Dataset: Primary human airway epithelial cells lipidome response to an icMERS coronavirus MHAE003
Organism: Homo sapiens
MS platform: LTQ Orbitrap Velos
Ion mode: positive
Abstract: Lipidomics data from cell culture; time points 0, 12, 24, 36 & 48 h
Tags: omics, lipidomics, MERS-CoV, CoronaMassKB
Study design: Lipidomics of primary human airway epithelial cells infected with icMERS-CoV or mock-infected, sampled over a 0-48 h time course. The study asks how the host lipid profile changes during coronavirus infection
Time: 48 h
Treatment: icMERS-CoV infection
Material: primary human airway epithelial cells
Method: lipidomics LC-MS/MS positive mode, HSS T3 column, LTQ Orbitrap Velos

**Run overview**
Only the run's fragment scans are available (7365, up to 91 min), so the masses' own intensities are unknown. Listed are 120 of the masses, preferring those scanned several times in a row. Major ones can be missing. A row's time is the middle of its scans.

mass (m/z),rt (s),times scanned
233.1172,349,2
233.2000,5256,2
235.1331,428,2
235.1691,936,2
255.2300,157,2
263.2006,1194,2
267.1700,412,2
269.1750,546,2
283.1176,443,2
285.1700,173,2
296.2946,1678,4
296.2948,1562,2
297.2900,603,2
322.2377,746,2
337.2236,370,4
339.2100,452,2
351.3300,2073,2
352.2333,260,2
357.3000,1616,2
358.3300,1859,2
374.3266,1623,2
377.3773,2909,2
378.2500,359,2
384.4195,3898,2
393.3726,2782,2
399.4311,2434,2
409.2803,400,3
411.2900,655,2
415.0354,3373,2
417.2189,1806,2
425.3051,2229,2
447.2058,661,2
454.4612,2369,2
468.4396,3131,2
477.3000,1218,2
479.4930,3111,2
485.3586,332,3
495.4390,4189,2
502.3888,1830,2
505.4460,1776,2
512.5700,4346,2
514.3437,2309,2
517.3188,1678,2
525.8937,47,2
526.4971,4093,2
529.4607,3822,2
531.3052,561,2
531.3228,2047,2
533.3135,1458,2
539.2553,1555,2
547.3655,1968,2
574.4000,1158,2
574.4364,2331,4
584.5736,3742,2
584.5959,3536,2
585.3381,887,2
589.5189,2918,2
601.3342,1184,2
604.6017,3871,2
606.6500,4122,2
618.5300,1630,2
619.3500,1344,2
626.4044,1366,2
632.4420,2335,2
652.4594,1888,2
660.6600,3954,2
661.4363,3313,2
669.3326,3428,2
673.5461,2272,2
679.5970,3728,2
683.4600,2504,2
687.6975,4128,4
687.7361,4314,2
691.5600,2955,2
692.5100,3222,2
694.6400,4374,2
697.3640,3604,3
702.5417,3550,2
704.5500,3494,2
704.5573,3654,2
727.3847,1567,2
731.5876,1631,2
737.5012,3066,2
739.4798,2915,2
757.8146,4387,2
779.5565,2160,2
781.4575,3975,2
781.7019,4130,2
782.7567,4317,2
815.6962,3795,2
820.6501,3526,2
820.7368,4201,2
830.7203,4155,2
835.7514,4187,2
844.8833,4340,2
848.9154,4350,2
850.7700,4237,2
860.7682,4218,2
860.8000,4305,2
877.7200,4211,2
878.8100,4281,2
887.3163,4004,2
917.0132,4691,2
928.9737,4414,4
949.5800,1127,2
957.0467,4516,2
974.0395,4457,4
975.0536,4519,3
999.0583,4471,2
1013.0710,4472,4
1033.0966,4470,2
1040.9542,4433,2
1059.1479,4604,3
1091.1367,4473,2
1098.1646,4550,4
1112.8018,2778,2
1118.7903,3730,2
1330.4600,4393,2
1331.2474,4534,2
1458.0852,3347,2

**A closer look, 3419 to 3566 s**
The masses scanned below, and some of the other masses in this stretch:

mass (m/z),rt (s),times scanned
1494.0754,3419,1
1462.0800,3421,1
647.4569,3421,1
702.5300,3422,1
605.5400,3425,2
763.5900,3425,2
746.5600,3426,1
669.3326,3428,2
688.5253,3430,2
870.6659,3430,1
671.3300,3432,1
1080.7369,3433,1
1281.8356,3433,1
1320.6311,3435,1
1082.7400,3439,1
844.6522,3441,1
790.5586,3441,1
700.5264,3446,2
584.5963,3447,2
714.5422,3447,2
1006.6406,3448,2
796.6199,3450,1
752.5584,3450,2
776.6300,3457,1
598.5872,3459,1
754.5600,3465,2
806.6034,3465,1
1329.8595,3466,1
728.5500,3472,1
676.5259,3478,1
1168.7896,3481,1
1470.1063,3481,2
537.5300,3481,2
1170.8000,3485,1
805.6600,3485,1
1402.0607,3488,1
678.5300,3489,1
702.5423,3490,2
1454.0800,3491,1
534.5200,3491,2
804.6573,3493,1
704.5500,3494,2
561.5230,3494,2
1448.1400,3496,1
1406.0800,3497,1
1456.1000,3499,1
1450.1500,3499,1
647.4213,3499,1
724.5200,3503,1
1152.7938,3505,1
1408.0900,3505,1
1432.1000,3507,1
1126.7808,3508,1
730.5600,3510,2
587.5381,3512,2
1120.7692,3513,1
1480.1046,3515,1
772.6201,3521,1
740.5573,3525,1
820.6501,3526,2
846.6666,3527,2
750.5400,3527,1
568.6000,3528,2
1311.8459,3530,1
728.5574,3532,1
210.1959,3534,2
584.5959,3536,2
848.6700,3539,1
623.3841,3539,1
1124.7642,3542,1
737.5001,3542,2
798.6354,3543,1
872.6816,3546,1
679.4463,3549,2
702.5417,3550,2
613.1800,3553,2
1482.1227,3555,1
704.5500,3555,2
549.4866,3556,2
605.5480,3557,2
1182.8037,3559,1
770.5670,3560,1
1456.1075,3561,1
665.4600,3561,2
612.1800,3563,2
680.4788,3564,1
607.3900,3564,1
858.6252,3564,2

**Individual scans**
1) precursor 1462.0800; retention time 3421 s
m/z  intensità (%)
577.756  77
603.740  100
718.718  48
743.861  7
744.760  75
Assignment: Best ion formula, uncertain: C78H156N2NaO16P2+. This ion alone may not settle the call. Some main peaks are unassigned, so the spectrum may be mixed.

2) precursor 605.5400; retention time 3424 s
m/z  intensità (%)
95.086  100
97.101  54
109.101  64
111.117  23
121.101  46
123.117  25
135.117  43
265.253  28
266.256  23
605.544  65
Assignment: Low-mass fragments fit 135.117 C10H15+, 123.117 C9H15+, 121.101 C9H13+, 111.117 C8H15+, 109.101 C8H13+, 97.101 C7H13+, 95.086 C7H11+. Ranked ion formulas (unconfirmed): C39H74O2P+, score 0.51; C41H69N2O+, score 0.49. Top candidate: [M+H]+ of C39H73O2P. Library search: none.

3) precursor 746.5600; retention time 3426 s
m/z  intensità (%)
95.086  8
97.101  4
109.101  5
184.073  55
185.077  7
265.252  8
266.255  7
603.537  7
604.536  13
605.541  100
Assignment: Mass differences fit C2H8NO4P to 605.541. Low-mass fragments fit 109.101 C8H13+, 95.086 C7H11+. No confident formula. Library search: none.

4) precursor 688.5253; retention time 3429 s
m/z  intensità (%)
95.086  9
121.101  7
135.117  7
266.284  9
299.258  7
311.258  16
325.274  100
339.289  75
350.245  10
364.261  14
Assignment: Likely formula C38H74NO7P ([M+H]+, ion C38H75NO7P+). Class: Glycerophospholipids.
Peak formulas, by exact mass: 364.261 = C18H39NO4P+; 350.245 = C17H37NO4P+; 339.289 = C21H39O3+; 325.274 = C20H37O3+; 311.258 = C19H35O3+; 299.258 = C18H35O3+; 266.284 = C18H36N+; 135.117 = C10H15+; 121.101 = C9H13+; 95.086 = C7H11+

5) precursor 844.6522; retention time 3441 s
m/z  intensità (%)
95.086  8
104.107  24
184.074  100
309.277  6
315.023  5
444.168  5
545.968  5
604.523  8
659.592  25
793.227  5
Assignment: Low-mass fragments fit 104.107 C5H14NO+, 95.086 C7H11+. No confident formula. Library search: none.

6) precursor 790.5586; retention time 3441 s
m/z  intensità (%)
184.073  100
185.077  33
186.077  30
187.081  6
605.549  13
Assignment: Likely formula C42H80NO10P ([M+H]+, ion C42H81NO10P+).
Peak formulas, by exact mass: 605.549 = C39H73O4+; 184.073 = C5H15NO4P+

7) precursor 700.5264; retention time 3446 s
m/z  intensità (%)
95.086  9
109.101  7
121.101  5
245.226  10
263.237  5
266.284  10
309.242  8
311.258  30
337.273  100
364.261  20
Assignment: C39H74NO7P, seen as [M+H]+: PE O-34:3.
Peak formulas, by exact mass: 337.273 = C21H37O3+; 311.258 = C19H35O3+; 266.284 = C18H36N+; 263.237 = C18H31O+; 245.226 = C18H29+; 121.101 = C9H13+; 109.101 = C8H13+; 95.086 = C7H11+

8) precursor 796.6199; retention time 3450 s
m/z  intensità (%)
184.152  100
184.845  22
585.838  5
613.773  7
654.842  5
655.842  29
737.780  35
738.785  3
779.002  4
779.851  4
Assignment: Best ion formula, uncertain: C46H87NO7P+. Some main peaks are unassigned, so the spectrum may be mixed.

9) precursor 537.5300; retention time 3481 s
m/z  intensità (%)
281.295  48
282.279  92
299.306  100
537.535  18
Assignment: Tentatively N-[2-(hexadecanoylamino)ethyl]hexadecanamide, CCCCCCCCCCCCCCCC(=O)NCCNC(=O)CCCCCCCCCCCCCCC or a related isomer (C34H68N2O2, [M+H]+).
Peak formulas, by exact mass: 537.535 = precursor; 299.306 = C18H39N2O+; 282.279 = C18H36NO+; 281.295 = C18H37N2+

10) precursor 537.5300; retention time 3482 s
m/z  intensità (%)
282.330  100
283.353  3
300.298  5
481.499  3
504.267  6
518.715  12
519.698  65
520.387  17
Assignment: Tentatively N-[2-(hexadecanoylamino)ethyl]hexadecanamide, CCCCCCCCCCCCCCCC(=O)NCCNC(=O)CCCCCCCCCCCCCCC or a related isomer (C34H68N2O2, [M+H]+). Class: Fatty Acyls. This scan alone may not settle the call.

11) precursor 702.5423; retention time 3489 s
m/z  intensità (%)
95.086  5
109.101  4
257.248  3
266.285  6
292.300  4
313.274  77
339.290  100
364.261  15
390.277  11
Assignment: Composition C39H77NO7P+; not identified further. Class: Glycerophospholipids.
Peak formulas, by exact mass: 390.277 = C20H41NO4P+; 339.290 = C21H39O3+; 313.274 = C19H37O3+; 292.300 = C20H38N+; 266.285 = C18H36N+; 95.086 = C7H11+

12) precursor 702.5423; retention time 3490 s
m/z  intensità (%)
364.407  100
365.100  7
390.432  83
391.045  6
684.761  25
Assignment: Tentatively the lipid PE 34:0 (C39H78NO8P, [M+H-H2O]+).

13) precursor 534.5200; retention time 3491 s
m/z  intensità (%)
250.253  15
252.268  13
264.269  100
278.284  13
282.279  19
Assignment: Composition C35H68NO2+; not identified further.
Peak formulas, by exact mass: 282.279 = C18H36NO+; 278.284 = C19H36N+; 264.269 = C18H34N+; 252.268 = C17H34N+; 250.253 = C17H32N+

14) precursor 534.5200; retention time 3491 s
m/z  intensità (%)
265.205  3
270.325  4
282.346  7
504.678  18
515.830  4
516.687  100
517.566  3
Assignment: Composition C35H68NO2+; not identified further. This scan alone may not settle the call. Some main peaks are unassigned, so the spectrum may be mixed.

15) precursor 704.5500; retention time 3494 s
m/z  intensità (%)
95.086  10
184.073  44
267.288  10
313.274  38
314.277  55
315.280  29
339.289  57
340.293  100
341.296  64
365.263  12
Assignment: Best ion formula, uncertain: C39H77NO7P+. The selected precursor is its M+2 isotope peak.

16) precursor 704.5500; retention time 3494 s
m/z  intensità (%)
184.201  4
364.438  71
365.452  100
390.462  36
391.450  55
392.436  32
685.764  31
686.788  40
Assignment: Best ion formula, uncertain: C39H77NO7P+. The selected precursor is its M+2 isotope peak.

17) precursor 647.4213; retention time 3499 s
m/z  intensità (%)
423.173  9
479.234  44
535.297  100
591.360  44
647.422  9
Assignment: Mass differences fit C4H8 to 591.360. Ranked ion formulas (unconfirmed): C30H63O14+, score 0.39. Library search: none.

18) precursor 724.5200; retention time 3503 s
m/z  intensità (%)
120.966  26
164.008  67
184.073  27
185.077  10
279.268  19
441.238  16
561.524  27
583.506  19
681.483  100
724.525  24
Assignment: Best ion formula, uncertain: C39H76NNaO7P+. This scan alone may not settle the call.
Peak formulas, by exact mass: 724.525 = precursor; 681.483 = C37H71NaO7P+ (C2H5N lost); 583.506 = C37H68NaO3+; 441.238 = C21H39NaO6P+; 279.268 = C19H35O+; 164.008 = C2H8NNaO4P+

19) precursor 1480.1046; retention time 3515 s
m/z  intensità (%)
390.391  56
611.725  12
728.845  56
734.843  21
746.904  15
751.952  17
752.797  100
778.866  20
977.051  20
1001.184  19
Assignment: Best ion formula, uncertain: C84H157N2O14P2+. This ion alone may not settle the call. Some main peaks are unassigned, so the spectrum may be mixed.

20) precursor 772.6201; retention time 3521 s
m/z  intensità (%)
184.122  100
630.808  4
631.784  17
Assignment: Best ion formula, uncertain: C44H87NO7P+. Some main peaks are unassigned, so the spectrum may be mixed.

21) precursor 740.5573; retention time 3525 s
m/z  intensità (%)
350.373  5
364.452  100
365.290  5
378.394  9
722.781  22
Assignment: Best ion formula, uncertain: C42H79NO7P+. Some main peaks are unassigned, so the spectrum may be mixed.

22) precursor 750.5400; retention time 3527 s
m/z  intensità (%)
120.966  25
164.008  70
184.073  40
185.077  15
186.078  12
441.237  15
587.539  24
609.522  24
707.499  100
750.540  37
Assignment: Best ion formula, uncertain: C41H78NNaO7P+. This scan alone may not settle the call.
Peak formulas, by exact mass: 750.540 = precursor; 707.499 = C39H73NaO7P+ (C2H5N lost); 609.522 = C39H70NaO3+; 164.008 = C2H8NNaO4P+

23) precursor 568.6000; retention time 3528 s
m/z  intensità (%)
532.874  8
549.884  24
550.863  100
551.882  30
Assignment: Composition C37H78NO2+; not identified further. This scan alone may not settle the call.

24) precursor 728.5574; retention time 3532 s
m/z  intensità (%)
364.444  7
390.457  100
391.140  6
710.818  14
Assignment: Best ion formula, uncertain: C41H79NO7P+. Some main peaks are unassigned, so the spectrum may be mixed.

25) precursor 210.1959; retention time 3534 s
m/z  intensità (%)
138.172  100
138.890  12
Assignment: Composition C12H24N3+; not identified further. This scan alone may not settle the call. Some main peaks are unassigned, so the spectrum may be mixed.

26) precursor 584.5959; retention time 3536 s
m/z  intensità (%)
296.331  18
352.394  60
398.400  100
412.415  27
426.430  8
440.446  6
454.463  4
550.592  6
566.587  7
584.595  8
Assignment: Best ion formula, uncertain: C37H78NO3+.
Peak formulas, by exact mass: 584.595 = precursor; 566.587 = C37H76NO2+ (H2O lost); 454.463 = C29H60NO2+; 440.446 = C28H58NO2+; 426.430 = C27H56NO2+; 412.415 = C26H54NO2+; 398.400 = C25H52NO2+; 352.394 = C24H50N+; 296.331 = C20H42N+

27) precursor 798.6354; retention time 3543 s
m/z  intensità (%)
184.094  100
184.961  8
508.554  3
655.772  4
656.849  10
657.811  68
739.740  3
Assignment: Best ion formula, uncertain: C46H89NO7P+.

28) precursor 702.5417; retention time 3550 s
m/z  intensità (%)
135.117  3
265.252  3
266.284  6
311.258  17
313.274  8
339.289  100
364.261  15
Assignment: Likely formula C39H76NO7P ([M+H]+, ion C39H77NO7P+). Class: Glycerophospholipids.
Peak formulas, by exact mass: 339.289 = C21H39O3+; 313.274 = C19H37O3+; 311.258 = C19H35O3+; 266.284 = C18H36N+

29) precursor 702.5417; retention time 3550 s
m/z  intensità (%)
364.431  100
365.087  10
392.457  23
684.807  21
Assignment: Best ion formula, uncertain: C39H77NO7P+. Some main peaks are unassigned, so the spectrum may be mixed.

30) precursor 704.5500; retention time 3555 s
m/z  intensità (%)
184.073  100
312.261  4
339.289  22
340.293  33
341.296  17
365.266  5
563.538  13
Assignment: Best ion formula, uncertain: C39H77NO7P+. The selected precursor is its M+2 isotope peak.

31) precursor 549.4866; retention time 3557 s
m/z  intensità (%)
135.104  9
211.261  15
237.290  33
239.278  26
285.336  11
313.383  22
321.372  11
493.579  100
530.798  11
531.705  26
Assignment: Composition C35H65O4+; not identified further. This scan alone may not settle the call.

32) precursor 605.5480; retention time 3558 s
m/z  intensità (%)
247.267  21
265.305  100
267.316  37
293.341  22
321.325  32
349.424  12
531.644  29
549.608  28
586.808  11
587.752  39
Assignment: Composition C39H73O4+; not identified further. This scan alone may not settle the call.

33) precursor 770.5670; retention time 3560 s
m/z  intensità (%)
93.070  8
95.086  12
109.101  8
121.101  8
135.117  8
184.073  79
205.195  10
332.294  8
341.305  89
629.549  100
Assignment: Composition C43H81NO8P+; not identified further.
Peak formulas, by exact mass: 629.549 = C41H73O4+; 341.305 = C21H41O3+; 332.294 = C22H38NO+; 205.195 = C15H25+; 184.073 = C5H15NO4P+; 135.117 = C10H15+; 121.101 = C9H13+; 109.101 = C8H13+; 95.086 = C7H11+; 93.070 = C7H9+

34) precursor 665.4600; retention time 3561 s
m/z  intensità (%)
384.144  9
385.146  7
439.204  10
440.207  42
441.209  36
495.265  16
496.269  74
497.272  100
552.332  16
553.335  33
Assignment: Best ion formula, uncertain: C42H64O4P+. The selected precursor is its M+2 isotope peak.

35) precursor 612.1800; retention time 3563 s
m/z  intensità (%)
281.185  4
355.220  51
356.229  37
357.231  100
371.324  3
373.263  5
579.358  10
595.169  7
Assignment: Likely siloxane background ion. This scan alone may not settle the call.

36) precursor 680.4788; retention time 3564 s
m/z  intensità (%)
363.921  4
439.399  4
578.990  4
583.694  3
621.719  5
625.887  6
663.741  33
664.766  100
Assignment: Best ion formula, uncertain: C42H67NO4P+. This ion alone may not settle the call. Some main peaks are unassigned, so the spectrum may be mixed.

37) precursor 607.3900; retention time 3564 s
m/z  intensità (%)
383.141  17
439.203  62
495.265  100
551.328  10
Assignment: Likely formula C38H55O4P ([M+H]+, ion C38H56O4P+).
Structure candidates for C38H55O4P [M+H]+, most likely first: CC(C)(C)c1ccc(OP(=O)(Oc2ccc(C(C)(C)C)cc2C(C)(C)C)Oc2ccc(C(C)(C)C)cc2C(C)(C)C)cc1 (in silico) (16%); (2-tert-butylphenyl) bis(2,4-ditert-butylphenyl) phosphate, CC(C)(C)c1ccc(OP(=O)(Oc2ccccc2C(C)(C)C)Oc2ccc(C(C)(C)C)cc2C(C)(C)C)c(C(C)(C)C)c1 (4%); other (80%)
Peak formulas, by exact mass: 551.328 = C34H48O4P+ (C4H8 lost); 495.265 = C30H40O4P+; 439.203 = C26H32O4P+; 383.141 = C22H24O4P+

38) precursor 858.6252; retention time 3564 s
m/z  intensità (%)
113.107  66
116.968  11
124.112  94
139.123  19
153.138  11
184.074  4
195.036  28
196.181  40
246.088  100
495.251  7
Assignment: Low-mass fragments fit 139.123 C8H15N2+, 124.112 C8H14N+, 113.107 C6H13N2+. No confident formula. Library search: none.

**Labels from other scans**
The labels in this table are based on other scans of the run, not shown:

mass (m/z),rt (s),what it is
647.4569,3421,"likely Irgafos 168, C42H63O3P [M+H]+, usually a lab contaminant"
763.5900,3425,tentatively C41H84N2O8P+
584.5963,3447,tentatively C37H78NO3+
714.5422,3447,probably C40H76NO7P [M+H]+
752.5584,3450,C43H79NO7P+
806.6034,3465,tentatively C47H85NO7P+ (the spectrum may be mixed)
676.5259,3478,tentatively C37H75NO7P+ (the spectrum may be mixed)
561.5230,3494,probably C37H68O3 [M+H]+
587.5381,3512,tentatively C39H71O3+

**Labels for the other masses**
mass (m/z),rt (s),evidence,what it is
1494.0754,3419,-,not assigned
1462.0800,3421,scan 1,tentatively C78H156N2NaO16P2+ (the spectrum may be mixed)
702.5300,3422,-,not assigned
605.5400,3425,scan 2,not assigned
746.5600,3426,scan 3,not assigned
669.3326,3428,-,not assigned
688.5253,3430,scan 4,probably C38H74NO7P [M+H]+
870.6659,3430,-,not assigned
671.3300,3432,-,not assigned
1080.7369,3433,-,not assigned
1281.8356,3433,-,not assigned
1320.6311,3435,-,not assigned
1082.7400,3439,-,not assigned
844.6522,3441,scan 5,not assigned
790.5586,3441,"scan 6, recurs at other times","probably C42H80NO10P [M+H]+ (perhaps background, or a peak's tail)"
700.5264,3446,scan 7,"putatively PE O-34:3, C39H74NO7P [M+H]+"
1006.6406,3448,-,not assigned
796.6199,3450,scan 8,tentatively C46H87NO7P+ (the spectrum may be mixed)
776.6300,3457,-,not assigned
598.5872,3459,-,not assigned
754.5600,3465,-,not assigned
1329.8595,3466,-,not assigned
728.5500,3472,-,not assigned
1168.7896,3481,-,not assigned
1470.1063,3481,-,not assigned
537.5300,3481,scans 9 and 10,"tentatively N-[2-(hexadecanoylamino)ethyl]hexadecanamide or an isomer, C34H68N2O2 [M+H]+, usually a lab contaminant"
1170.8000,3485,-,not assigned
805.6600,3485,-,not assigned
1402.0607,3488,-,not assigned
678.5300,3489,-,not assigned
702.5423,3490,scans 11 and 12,"tentatively PE 34:0, C39H78NO8P [M+H-H2O]+"
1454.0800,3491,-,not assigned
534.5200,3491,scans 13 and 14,C35H68NO2+
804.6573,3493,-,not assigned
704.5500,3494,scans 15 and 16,perhaps an isotope peak of C39H77NO7P+
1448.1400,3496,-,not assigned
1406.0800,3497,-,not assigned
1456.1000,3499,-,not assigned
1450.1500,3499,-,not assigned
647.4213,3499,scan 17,not assigned
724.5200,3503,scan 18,tentatively C39H76NNaO7P+
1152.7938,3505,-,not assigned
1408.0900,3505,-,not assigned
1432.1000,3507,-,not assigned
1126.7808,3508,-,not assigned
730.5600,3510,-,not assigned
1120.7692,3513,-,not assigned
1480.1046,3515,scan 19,tentatively C84H157N2O14P2+ (the spectrum may be mixed)
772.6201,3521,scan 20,tentatively C44H87NO7P+ (the spectrum may be mixed)
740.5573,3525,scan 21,tentatively C42H79NO7P+ (the spectrum may be mixed)
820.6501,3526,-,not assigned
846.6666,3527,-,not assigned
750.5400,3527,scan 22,tentatively C41H78NNaO7P+
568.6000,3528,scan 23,probably C37H78NO2+
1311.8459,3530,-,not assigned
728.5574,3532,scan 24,tentatively C41H79NO7P+ (the spectrum may be mixed)
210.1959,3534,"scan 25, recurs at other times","probably C12H24N3+ (the spectrum may be mixed) (perhaps background, or a peak's tail)"
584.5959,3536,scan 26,tentatively C37H78NO3+
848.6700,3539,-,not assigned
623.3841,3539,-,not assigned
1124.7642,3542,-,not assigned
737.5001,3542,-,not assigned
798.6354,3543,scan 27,tentatively C46H89NO7P+
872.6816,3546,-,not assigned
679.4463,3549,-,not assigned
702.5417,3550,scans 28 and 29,probably C39H76NO7P [M+H]+
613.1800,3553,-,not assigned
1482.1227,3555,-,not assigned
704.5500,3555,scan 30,perhaps an isotope peak of C39H77NO7P+
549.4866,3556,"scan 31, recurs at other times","probably C35H65O4+ (perhaps background, or a peak's tail)"
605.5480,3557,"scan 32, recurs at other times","probably C39H73O4+ (perhaps background, or a peak's tail)"
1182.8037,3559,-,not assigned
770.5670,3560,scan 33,C43H81NO8P+
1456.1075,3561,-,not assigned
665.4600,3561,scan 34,perhaps an isotope peak of C42H64O4P+
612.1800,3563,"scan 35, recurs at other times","probably a siloxane background ion (perhaps background, or a peak's tail)"
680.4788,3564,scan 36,tentatively C42H67NO4P+ (the spectrum may be mixed)
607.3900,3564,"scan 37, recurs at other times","probably C38H55O4P [M+H]+ (perhaps background, or a peak's tail)"
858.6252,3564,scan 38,not assigned